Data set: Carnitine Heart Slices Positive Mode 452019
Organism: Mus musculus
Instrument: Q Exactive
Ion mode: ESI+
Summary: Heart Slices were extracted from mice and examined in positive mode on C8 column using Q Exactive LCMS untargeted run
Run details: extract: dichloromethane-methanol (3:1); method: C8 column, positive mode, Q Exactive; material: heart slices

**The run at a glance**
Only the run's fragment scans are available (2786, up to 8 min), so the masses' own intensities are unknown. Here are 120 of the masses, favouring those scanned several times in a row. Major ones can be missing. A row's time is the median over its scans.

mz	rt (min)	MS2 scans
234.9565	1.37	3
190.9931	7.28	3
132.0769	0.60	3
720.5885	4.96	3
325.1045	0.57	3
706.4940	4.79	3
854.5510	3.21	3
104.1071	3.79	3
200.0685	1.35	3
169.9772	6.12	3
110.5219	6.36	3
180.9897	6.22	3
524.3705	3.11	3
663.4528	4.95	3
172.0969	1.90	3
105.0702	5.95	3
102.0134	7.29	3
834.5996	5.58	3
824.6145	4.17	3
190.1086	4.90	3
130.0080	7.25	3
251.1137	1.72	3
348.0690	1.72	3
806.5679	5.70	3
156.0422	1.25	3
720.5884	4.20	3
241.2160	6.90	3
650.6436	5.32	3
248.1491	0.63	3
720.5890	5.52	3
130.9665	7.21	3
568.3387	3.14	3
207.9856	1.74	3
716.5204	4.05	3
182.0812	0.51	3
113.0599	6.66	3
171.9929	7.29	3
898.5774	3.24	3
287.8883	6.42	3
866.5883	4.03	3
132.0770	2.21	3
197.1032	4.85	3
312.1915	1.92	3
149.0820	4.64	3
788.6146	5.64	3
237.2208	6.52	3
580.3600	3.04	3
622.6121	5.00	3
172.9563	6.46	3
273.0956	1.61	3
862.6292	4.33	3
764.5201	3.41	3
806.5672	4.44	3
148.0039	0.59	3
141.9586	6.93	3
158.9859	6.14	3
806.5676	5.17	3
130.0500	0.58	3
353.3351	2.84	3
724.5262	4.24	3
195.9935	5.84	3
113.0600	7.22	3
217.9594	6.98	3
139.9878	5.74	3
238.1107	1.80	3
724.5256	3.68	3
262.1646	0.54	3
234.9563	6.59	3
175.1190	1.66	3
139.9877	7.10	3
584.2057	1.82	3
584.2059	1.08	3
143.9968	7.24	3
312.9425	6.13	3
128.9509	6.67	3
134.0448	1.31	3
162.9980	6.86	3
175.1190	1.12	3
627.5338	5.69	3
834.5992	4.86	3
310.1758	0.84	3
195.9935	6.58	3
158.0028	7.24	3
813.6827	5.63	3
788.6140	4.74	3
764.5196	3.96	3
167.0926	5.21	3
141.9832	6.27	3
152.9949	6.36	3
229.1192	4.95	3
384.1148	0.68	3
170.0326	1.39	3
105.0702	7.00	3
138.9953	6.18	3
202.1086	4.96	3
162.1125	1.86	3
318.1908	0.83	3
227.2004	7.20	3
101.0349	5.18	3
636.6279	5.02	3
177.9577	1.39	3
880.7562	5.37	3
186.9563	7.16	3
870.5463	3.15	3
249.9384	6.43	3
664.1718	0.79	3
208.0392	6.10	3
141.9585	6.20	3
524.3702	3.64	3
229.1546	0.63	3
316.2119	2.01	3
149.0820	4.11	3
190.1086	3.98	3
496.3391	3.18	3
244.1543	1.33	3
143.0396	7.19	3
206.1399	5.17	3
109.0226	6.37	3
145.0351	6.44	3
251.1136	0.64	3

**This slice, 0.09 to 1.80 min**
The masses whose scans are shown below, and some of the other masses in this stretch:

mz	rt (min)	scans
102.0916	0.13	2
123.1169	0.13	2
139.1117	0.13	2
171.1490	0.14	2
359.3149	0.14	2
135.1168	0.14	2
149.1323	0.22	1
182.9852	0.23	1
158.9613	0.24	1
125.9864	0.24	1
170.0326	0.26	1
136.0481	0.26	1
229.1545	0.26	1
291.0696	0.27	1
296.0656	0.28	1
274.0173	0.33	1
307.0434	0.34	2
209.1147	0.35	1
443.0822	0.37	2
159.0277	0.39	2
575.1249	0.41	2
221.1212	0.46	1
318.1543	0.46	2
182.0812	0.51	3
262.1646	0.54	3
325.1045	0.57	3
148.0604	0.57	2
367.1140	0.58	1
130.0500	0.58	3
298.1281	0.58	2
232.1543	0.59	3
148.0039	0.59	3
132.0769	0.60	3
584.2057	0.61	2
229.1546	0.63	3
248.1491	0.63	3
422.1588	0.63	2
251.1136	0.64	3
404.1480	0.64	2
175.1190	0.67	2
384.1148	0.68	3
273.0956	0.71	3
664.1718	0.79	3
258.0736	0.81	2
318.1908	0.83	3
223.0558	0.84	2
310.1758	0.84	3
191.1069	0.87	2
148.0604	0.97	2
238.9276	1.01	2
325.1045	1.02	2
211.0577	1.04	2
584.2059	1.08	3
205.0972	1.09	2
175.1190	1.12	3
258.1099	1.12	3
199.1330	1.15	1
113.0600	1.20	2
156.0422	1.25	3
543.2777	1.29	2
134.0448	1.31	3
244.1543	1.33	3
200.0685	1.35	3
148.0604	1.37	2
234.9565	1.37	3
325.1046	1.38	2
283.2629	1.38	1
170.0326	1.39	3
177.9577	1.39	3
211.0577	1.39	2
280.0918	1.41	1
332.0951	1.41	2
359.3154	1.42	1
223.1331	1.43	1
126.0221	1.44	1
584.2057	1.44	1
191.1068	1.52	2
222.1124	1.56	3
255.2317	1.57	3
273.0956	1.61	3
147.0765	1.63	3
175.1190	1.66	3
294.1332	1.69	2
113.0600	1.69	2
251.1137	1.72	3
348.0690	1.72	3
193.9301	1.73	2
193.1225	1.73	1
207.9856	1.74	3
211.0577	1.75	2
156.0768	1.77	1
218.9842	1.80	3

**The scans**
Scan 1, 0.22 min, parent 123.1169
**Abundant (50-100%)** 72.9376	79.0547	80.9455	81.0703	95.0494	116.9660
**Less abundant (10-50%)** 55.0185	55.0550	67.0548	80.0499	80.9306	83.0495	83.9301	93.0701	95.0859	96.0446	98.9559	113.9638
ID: Ion formula C9H15+; adduct and structure open. A better scan would help confirm this. Much of the strong signal is not assigned to this ion.

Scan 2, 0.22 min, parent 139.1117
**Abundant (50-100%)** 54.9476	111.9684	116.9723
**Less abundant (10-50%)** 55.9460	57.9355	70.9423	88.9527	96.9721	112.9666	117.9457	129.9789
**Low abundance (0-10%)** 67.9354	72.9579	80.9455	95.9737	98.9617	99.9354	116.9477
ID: Reads as inorganic or metal-containing ion.

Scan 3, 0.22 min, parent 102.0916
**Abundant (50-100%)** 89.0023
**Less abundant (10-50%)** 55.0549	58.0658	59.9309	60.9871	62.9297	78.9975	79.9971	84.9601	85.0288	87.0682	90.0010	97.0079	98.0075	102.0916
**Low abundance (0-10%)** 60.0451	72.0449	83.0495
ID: Tentative composition C5H12NO+. May be an in-source fragment. Much of the strong signal is not assigned to this ion.

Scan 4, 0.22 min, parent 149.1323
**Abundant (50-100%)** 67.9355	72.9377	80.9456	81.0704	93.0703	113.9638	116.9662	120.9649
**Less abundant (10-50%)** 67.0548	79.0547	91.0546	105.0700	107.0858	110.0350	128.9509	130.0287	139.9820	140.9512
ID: Tentative composition C11H17+. Much of the strong signal is not assigned to this ion.

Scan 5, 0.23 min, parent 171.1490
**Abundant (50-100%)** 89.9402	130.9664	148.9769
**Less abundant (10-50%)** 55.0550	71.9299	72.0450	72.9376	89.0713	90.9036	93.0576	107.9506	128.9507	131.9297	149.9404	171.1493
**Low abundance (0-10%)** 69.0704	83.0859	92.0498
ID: Tentative composition C9H19N2O+. A better scan would help confirm this. Much of the strong signal is not assigned to this ion.

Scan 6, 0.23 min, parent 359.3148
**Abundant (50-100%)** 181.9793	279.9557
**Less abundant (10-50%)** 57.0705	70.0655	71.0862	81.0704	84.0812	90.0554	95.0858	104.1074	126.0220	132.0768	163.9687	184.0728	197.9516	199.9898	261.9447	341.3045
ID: Mass differences fit H2O to 341.3045. Small ions: 104.1074 C5H14NO+, 95.0858 C7H11+, 90.0554 C3H8NO2+, 84.0812 C5H10N+, 81.0704 C6H9+, 71.0862 C5H11+, 70.0655 C4H8N+, 57.0705 C4H9+.

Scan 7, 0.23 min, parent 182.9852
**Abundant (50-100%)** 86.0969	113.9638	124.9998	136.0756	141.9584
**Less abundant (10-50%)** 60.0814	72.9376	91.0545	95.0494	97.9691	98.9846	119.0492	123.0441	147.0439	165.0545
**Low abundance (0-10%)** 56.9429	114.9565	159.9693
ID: Probably not a sample metabolite as such: iron adduct ion, FeC5H7N2O2+.

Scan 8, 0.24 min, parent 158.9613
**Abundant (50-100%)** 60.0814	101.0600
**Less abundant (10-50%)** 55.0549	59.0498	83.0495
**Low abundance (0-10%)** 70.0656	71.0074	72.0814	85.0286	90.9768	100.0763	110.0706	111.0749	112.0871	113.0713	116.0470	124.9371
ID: Reads as salt cluster ion. A better scan would help confirm this.

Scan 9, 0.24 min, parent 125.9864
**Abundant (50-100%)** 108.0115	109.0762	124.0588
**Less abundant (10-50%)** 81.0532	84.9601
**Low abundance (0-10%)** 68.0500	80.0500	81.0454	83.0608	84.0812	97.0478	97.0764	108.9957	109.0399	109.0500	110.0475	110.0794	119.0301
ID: No confident match or formula.

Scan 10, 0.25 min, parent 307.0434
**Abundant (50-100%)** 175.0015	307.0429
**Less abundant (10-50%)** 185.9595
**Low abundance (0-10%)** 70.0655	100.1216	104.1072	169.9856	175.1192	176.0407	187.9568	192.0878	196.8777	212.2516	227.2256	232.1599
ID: Likely Inosine, O=c1nc[nH]c2c1ncn2C1OC(CO)C(O)C1O (C10H12N4O5, [M+K]+). Likely class: Purine nucleosides. Another ion of the same compound would help confirm this.
Annotated peaks: 307.0429 = precursor | 175.0015 = C5H4KN4O+ | 169.9856 = C4H5KNO4+ | 70.0655 = C4H8N+

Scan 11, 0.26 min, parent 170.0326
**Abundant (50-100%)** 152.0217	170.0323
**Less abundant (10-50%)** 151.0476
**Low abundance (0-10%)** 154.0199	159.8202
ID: Likely Creatine, CN(CC(=O)O)C(=N)N (C4H9N3O2, [M+K]+). Likely class: Carboxylic acids and derivatives. Another ion of the same compound would help confirm this.
Annotated peaks: 170.0323 = precursor | 152.0217 = C4H7KN3O+ (loss of H2O)

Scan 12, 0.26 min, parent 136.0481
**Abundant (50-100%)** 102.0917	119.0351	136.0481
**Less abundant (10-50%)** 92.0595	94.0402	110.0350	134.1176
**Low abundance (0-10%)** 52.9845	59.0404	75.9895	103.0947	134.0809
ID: Mass differences fit CO2 to 92.0595. Small ions: 94.0402 C4H4N3+.

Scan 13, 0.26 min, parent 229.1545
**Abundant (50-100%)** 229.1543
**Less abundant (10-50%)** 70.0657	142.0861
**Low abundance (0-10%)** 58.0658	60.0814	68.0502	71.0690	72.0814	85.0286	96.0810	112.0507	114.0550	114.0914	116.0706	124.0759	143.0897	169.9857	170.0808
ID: Likely Tmap, CC(C(=O)N1CCCC1C(=O)[O-])[N+](C)(C)C (C11H21N2O3, [M]+). Likely class: Carboxylic acids and derivatives.
Structure candidates for C11H20N2O3 [M]+, most likely first: Tmap, CC(C(=O)N1CCCC1C(=O)[O-])[N+](C)(C)C: 0.70 | something else: 0.30
Annotated peaks: 229.1543 = precursor | 142.0861 = C7H12NO2+ (loss of C4H9NO) | 124.0759 = C7H10NO+ | 114.0914 = C6H12NO+ | 114.0550 = C5H8NO2+ | 70.0657 = C4H8N+ pyrrolinium (proline/pyrrolidine immonium) | 60.0814 = C3H10N+ protonated trimethylamine | 58.0658 = C3H8N+

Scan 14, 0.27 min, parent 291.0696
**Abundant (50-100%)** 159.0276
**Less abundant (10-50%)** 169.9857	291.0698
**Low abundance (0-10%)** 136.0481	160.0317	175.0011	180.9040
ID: Comes out with scan 10, and together they fit one molecule, C10H12N4O5, as [M+K]+ there and [M+Na]+ here. Likely Inosine, O=c1nc[nH]c2c1ncn2C1OC(CO)C(O)C1O (C10H12N4O5, [M+Na]+). Likely class: Purine nucleosides.
Structure candidates for C10H12N4O5 [M+Na]+, most likely first: Inosine, O=c1nc[nH]c2c1ncn2C1OC(CO)C(O)C1O: 0.74 | Allopurinol riboside, OCC1OC(n2ncc3c(O)ncnc32)C(O)C1O: 0.04 | something else: 0.22
Annotated peaks: 291.0698 = precursor | 159.0276 = C5H4N4NaO+

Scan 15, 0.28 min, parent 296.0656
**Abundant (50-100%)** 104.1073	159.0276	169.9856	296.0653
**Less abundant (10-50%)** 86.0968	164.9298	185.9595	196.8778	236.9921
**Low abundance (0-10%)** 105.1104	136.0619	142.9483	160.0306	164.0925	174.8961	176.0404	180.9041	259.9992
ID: Likely Glycero-3-phosphocholine, C[N+](C)(C)CCOP(=O)([O-])OCC(O)CO (C8H20NO6P, [M+K]+).

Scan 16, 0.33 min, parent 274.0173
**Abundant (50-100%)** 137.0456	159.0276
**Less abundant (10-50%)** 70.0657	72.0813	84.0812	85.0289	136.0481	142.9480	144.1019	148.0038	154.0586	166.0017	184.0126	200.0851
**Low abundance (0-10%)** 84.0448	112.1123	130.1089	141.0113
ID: Small ions: 72.0813 C4H10N+, 70.0657 C4H8N+.

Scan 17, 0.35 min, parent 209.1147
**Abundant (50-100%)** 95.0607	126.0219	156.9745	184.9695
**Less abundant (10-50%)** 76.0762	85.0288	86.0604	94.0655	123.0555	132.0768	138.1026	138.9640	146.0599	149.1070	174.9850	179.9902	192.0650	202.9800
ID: Small ions: 149.1070 C9H13N2+, 138.1026 C7H12N3+, 86.0604 C4H8NO+, 85.0288 C4H5O2+, 76.0762 C3H10NO+.

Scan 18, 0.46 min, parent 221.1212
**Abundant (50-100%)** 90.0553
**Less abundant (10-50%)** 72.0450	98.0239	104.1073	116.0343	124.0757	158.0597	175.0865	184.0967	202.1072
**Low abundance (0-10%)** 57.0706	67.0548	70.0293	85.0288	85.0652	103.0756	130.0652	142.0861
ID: Likely pantothenic acid, CC(C)(CO)C(O)C(=O)NCCC(=O)O (C9H17NO5, [M+H]+). The selected precursor is its M+1 isotope peak.

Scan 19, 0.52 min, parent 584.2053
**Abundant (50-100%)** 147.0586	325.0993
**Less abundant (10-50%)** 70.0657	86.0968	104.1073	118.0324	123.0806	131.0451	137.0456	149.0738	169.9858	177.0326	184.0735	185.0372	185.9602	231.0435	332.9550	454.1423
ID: Ion C21H38N5O10S2+, likely [M+H]+ of C21H37N5O10S2; structure open.
Structure candidates for C21H37N5O10S2 [M+H]+, most likely first: CC(C)(CO)C(O)C(=O)NCCC(=O)NCCSSCC(NC(=O)CCC(N)C(=O)O)C(=O)NCC(=O)O (in silico): 0.23 | something else: 0.77
Annotated peaks: 185.9602 = C4N3O4S+ | 185.0372 = C5H7N5OS+• | 149.0738 = C5H13N2OS+ | 147.0586 = C5H11N2OS+ | 131.0451 = C4H7N2O3+ | 123.0806 = C8H11O+ | 118.0324 = C4H8NOS+ | 104.1073 = C5H14NO+ | 86.0968 = C5H12N+ | 70.0657 = C4H8N+

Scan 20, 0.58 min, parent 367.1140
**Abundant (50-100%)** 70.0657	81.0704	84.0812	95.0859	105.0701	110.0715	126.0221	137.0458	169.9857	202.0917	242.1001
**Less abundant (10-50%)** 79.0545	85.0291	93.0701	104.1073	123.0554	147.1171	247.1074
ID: Small ions: 147.1171 C11H15+, 110.0715 C5H8N3+, 105.0701 C8H9+, 104.1073 C5H14NO+, 95.0859 C7H11+, 93.0701 C7H9+, 85.0291 C4H5O2+, 84.0812 C5H10N+, 81.0704 C6H9+, 79.0545 C6H7+, 70.0657 C4H8N+.

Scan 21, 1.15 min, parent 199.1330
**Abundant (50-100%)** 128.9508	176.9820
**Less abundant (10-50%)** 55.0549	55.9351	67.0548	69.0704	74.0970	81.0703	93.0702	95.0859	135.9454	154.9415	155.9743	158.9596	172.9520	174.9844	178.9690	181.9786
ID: Small ions: 95.0859 C7H11+, 93.0702 C7H9+, 81.0703 C6H9+, 74.0970 C4H12N+, 69.0704 C5H9+, 67.0548 C5H7+, 55.0549 C4H7+.

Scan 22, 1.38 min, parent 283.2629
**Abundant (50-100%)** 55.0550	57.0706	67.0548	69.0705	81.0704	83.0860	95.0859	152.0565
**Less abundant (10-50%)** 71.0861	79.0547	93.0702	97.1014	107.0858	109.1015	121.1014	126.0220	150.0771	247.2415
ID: Ion formula C18H35O2+; adduct and structure open.
Annotated peaks: 247.2415 = C18H31+ (loss of 2 H2O) | 121.1014 = C9H13+ | 109.1015 = C8H13+ | 107.0858 = C8H11+ | 97.1014 = C7H13+ | 95.0859 = C7H11+ | 93.0702 = C7H9+ | 83.0860 = C6H11+ | 81.0704 = C6H9+ | 79.0547 = C6H7+ | 71.0861 = C5H11+ | 69.0705 = C5H9+ | 67.0548 = C5H7+ | 57.0706 = C4H9+ | 55.0550 = C4H7+

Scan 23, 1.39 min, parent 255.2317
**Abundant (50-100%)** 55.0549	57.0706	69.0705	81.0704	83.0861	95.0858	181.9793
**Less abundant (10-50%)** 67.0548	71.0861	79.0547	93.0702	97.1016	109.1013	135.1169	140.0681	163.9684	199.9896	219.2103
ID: The ion is best explained as C16H31O2+.
Annotated peaks: 219.2103 = C16H27+ (loss of 2 H2O) | 135.1169 = C10H15+ | 109.1013 = C8H13+ | 97.1016 = C7H13+ | 95.0858 = C7H11+ | 93.0702 = C7H9+ | 83.0861 = C6H11+ | 81.0704 = C6H9+ | 79.0547 = C6H7+ | 71.0861 = C5H11+ | 69.0705 = C5H9+ | 67.0548 = C5H7+ | 57.0706 = C4H9+ | 55.0549 = C4H7+

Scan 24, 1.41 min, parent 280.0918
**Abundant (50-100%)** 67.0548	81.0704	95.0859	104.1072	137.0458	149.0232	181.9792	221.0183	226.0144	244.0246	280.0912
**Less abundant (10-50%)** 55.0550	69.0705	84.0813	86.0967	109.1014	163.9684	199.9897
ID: Ion formula C8H20NNaO6P+; adduct and structure open. Another ion of the same compound would help confirm this.
Annotated peaks: 280.0912 = precursor | 221.0183 = C5H11NaO6P+ (loss of C3H9N) | 109.1014 = C8H13+ | 104.1072 = C5H14NO+ | 95.0859 = C7H11+ | 86.0967 = C5H12N+ | 84.0813 = C5H10N+ | 81.0704 = C6H9+ | 69.0705 = C5H9+ | 67.0548 = C5H7+ | 55.0550 = C4H7+

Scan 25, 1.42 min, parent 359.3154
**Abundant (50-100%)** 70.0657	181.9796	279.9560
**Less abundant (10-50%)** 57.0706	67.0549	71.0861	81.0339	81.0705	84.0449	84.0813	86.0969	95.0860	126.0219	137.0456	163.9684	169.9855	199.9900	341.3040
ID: Small ions: 95.0860 C7H11+, 86.0969 C5H12N+, 84.0813 C5H10N+, 84.0449 C4H6NO+, 81.0705 C6H9+, 81.0339 C5H5O+, 71.0861 C5H11+, 70.0657 C4H8N+, 67.0549 C5H7+, 57.0706 C4H9+.

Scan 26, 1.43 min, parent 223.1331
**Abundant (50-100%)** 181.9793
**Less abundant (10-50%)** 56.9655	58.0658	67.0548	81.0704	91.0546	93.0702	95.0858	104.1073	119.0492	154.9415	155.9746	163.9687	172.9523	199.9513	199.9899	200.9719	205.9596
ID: Tentative composition C13H19O3+. The call may need more than this one scan. Much of the strong signal is not assigned to this ion.

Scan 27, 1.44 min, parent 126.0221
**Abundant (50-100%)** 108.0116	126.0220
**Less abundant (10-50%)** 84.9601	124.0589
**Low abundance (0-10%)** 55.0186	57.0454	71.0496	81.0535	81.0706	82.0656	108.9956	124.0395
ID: Best structure, with high confidence: Taurine, NCCS(=O)(=O)O (C2H7NO3S, [M+H]+). Likely class: Organic sulfonic acids and derivatives.
Structure candidates for C2H7NO3S [M+H]+, most likely first: Taurine, NCCS(=O)(=O)O: 0.93 | something else: 0.07
Annotated peaks: 126.0220 = precursor | 108.9956 = C2H5O3S+ (loss of NH3) | 108.0116 = C2H6NO2S+ (loss of H2O)

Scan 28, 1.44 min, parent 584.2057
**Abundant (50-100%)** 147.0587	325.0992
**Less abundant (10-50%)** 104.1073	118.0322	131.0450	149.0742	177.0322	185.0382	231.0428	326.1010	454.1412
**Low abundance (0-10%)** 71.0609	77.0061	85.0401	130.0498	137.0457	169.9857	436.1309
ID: Ion C21H38N5O10S2+, likely [M+H]+ of C21H37N5O10S2; structure open.
Structure candidates for C21H37N5O10S2 [M+H]+, most likely first: CC(C)(CO)C(O)C(=O)NCCC(=O)NCCSSCC(NC(=O)CCC(N)C(=O)O)C(=O)NCC(=O)O (in silico): 0.23 | something else: 0.77
Annotated peaks: 454.1412 = C18H24N5O7S+ | 149.0742 = C5H13N2OS+ | 147.0587 = C5H11N2OS+ | 131.0450 = C4H7N2O3+ | 130.0498 = C5H8NO3+ | 118.0322 = C4H8NOS+ | 104.1073 = C5H14NO+ | 85.0401 = C3H5N2O+ | 77.0061 = C2H5OS+ | 71.0609 = C3H7N2+

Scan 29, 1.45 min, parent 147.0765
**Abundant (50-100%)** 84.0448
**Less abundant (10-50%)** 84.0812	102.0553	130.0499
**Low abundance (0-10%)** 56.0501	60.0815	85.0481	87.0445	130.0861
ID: [M+H]+, C5H10N2O3, NC(=O)CCC(N)C(=O)O, Glutamine [level 2]. Class: Carboxylic acids and derivatives.
Annotated peaks: 130.0499 = C5H8NO3+ (loss of NH3) | 102.0553 = C4H8NO2+ (loss of CH3NO) | 84.0448 = C4H6NO+ (loss of CH5NO2) | 56.0501 = C3H6N+ (loss of C2H5NO3)

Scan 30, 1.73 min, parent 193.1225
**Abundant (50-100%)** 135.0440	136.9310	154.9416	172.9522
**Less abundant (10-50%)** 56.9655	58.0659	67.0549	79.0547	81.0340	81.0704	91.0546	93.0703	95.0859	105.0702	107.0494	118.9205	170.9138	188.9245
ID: Ion formula C12H17O2+; adduct and structure open. Another ion of the same compound would help confirm this. Much of the strong signal is not assigned to this ion.

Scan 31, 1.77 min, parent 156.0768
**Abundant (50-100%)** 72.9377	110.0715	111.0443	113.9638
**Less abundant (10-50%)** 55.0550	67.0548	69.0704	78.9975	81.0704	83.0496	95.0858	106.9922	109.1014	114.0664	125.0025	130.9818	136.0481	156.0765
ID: Best structure, with high confidence: histidine, NC(Cc1c[nH]cn1)C(=O)O (C6H9N3O2, [M+H]+).

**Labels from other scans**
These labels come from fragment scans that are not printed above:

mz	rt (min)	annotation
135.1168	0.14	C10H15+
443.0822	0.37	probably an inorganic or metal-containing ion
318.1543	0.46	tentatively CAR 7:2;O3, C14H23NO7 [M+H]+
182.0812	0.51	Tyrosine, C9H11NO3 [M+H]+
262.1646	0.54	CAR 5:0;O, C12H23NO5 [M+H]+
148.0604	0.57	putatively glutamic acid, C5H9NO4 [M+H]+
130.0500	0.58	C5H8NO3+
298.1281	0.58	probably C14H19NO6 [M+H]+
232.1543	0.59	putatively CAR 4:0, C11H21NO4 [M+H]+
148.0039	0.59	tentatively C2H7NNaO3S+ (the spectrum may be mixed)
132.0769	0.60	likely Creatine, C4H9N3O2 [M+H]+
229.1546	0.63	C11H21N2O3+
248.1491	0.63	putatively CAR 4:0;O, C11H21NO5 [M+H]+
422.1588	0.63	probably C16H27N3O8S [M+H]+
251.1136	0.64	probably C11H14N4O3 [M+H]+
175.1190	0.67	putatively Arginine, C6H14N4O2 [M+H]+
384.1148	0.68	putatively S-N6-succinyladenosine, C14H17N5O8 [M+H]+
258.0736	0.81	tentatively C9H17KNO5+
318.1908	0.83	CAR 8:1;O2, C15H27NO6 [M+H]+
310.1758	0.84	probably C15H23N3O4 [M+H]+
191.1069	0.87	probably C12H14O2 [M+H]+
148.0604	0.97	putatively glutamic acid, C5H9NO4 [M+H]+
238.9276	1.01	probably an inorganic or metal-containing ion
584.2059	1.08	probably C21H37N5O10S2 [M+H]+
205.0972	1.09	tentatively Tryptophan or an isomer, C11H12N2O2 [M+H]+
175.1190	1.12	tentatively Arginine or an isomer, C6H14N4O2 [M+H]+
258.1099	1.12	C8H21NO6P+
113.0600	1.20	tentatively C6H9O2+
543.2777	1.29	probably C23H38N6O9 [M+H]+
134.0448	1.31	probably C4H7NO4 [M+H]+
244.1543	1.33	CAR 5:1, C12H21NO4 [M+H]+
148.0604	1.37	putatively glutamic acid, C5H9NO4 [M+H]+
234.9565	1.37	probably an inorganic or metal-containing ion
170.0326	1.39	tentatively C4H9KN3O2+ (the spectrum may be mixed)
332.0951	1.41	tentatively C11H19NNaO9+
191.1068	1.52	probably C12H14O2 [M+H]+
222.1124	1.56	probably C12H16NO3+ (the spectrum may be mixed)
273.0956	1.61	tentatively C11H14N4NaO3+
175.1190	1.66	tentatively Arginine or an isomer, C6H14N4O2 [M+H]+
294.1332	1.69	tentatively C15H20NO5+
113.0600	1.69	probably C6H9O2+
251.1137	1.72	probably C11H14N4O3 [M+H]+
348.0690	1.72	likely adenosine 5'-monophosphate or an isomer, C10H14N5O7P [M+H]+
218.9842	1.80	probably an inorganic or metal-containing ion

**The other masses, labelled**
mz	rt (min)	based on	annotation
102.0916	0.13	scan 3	tentatively C5H12NO+ (the spectrum may be mixed)
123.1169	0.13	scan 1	probably C9H15+ (the spectrum may be mixed)
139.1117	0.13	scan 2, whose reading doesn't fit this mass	unlabelled
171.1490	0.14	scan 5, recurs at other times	tentatively C9H19N2O+ (the spectrum may be mixed) (perhaps background, or a peak's tail)
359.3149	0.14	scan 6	unlabelled
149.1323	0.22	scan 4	tentatively C11H17+ (the spectrum may be mixed)
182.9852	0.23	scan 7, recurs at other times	probably an iron adduct ion (perhaps background, or a peak's tail)
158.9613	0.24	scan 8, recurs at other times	probably a salt cluster ion (perhaps background, or a peak's tail)
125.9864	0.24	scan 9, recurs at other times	unlabelled (perhaps background, or a peak's tail)
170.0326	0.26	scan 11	likely Creatine, C4H9N3O2 [M+K]+
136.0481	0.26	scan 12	unlabelled
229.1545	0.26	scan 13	likely Tmap, C11H21N2O3 [M]+
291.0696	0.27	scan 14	likely Inosine, C10H12N4O5 [M+Na]+
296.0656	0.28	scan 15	likely Glycero-3-phosphocholine, C8H20NO6P [M+K]+
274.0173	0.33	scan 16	unlabelled
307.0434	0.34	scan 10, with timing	probably [M+K]+ of the molecule that gives 291.0696 (likely Inosine)
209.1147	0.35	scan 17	unlabelled
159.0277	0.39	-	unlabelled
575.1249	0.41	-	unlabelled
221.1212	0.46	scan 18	perhaps an isotope peak of C9H18NO5+
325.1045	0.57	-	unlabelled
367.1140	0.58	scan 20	unlabelled
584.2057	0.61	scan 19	probably C21H37N5O10S2 [M+H]+
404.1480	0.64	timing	probably [M+H-H2O]+ of the molecule that gives 422.1588 (C16H27N3O8S)
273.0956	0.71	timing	probably [M+Na]+ of the molecule that gives 251.1136 (C11H14N4O3)
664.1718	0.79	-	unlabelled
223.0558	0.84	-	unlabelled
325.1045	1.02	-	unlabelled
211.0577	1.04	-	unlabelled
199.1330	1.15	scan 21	unlabelled
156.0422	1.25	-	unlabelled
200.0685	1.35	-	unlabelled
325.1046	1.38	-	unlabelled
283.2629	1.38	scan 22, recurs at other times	C18H35O2+ (perhaps background, or a peak's tail)
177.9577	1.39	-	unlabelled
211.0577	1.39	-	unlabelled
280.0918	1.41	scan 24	probably C8H20NNaO6P+
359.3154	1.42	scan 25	unlabelled
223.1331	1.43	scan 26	tentatively C13H19O3+ (the spectrum may be mixed)
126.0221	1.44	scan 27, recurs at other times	Taurine, C2H7NO3S [M+H]+ (perhaps background, or a peak's tail)
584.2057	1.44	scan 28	probably C21H37N5O10S2 [M+H]+
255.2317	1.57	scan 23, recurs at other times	C16H31O2+ (perhaps background, or a peak's tail)
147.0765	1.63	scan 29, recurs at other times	putatively Glutamine, C5H10N2O3 [M+H]+ (perhaps background, or a peak's tail)
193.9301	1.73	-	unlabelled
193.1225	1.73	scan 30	probably C12H17O2+ (the spectrum may be mixed)
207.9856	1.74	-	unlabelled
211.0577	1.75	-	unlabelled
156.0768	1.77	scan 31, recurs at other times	likely histidine, C6H9N3O2 [M+H]+ (perhaps background, or a peak's tail)

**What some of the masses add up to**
- At 0.27 min, 2 masses probably come from one molecule, likely Inosine (C10H12N4O5): 291.0696 [M+Na]+ and 307.0434 [M+K]+.
- At 0.63 min, 2 masses probably come from one molecule, C16H27N3O8S: 422.1588 [M+H]+ and 404.1480 [M+H-H2O]+.
- At 0.64 min, 2 masses probably come from one molecule, C11H14N4O3: 251.1136 [M+H]+ and 273.0956 [M+Na]+.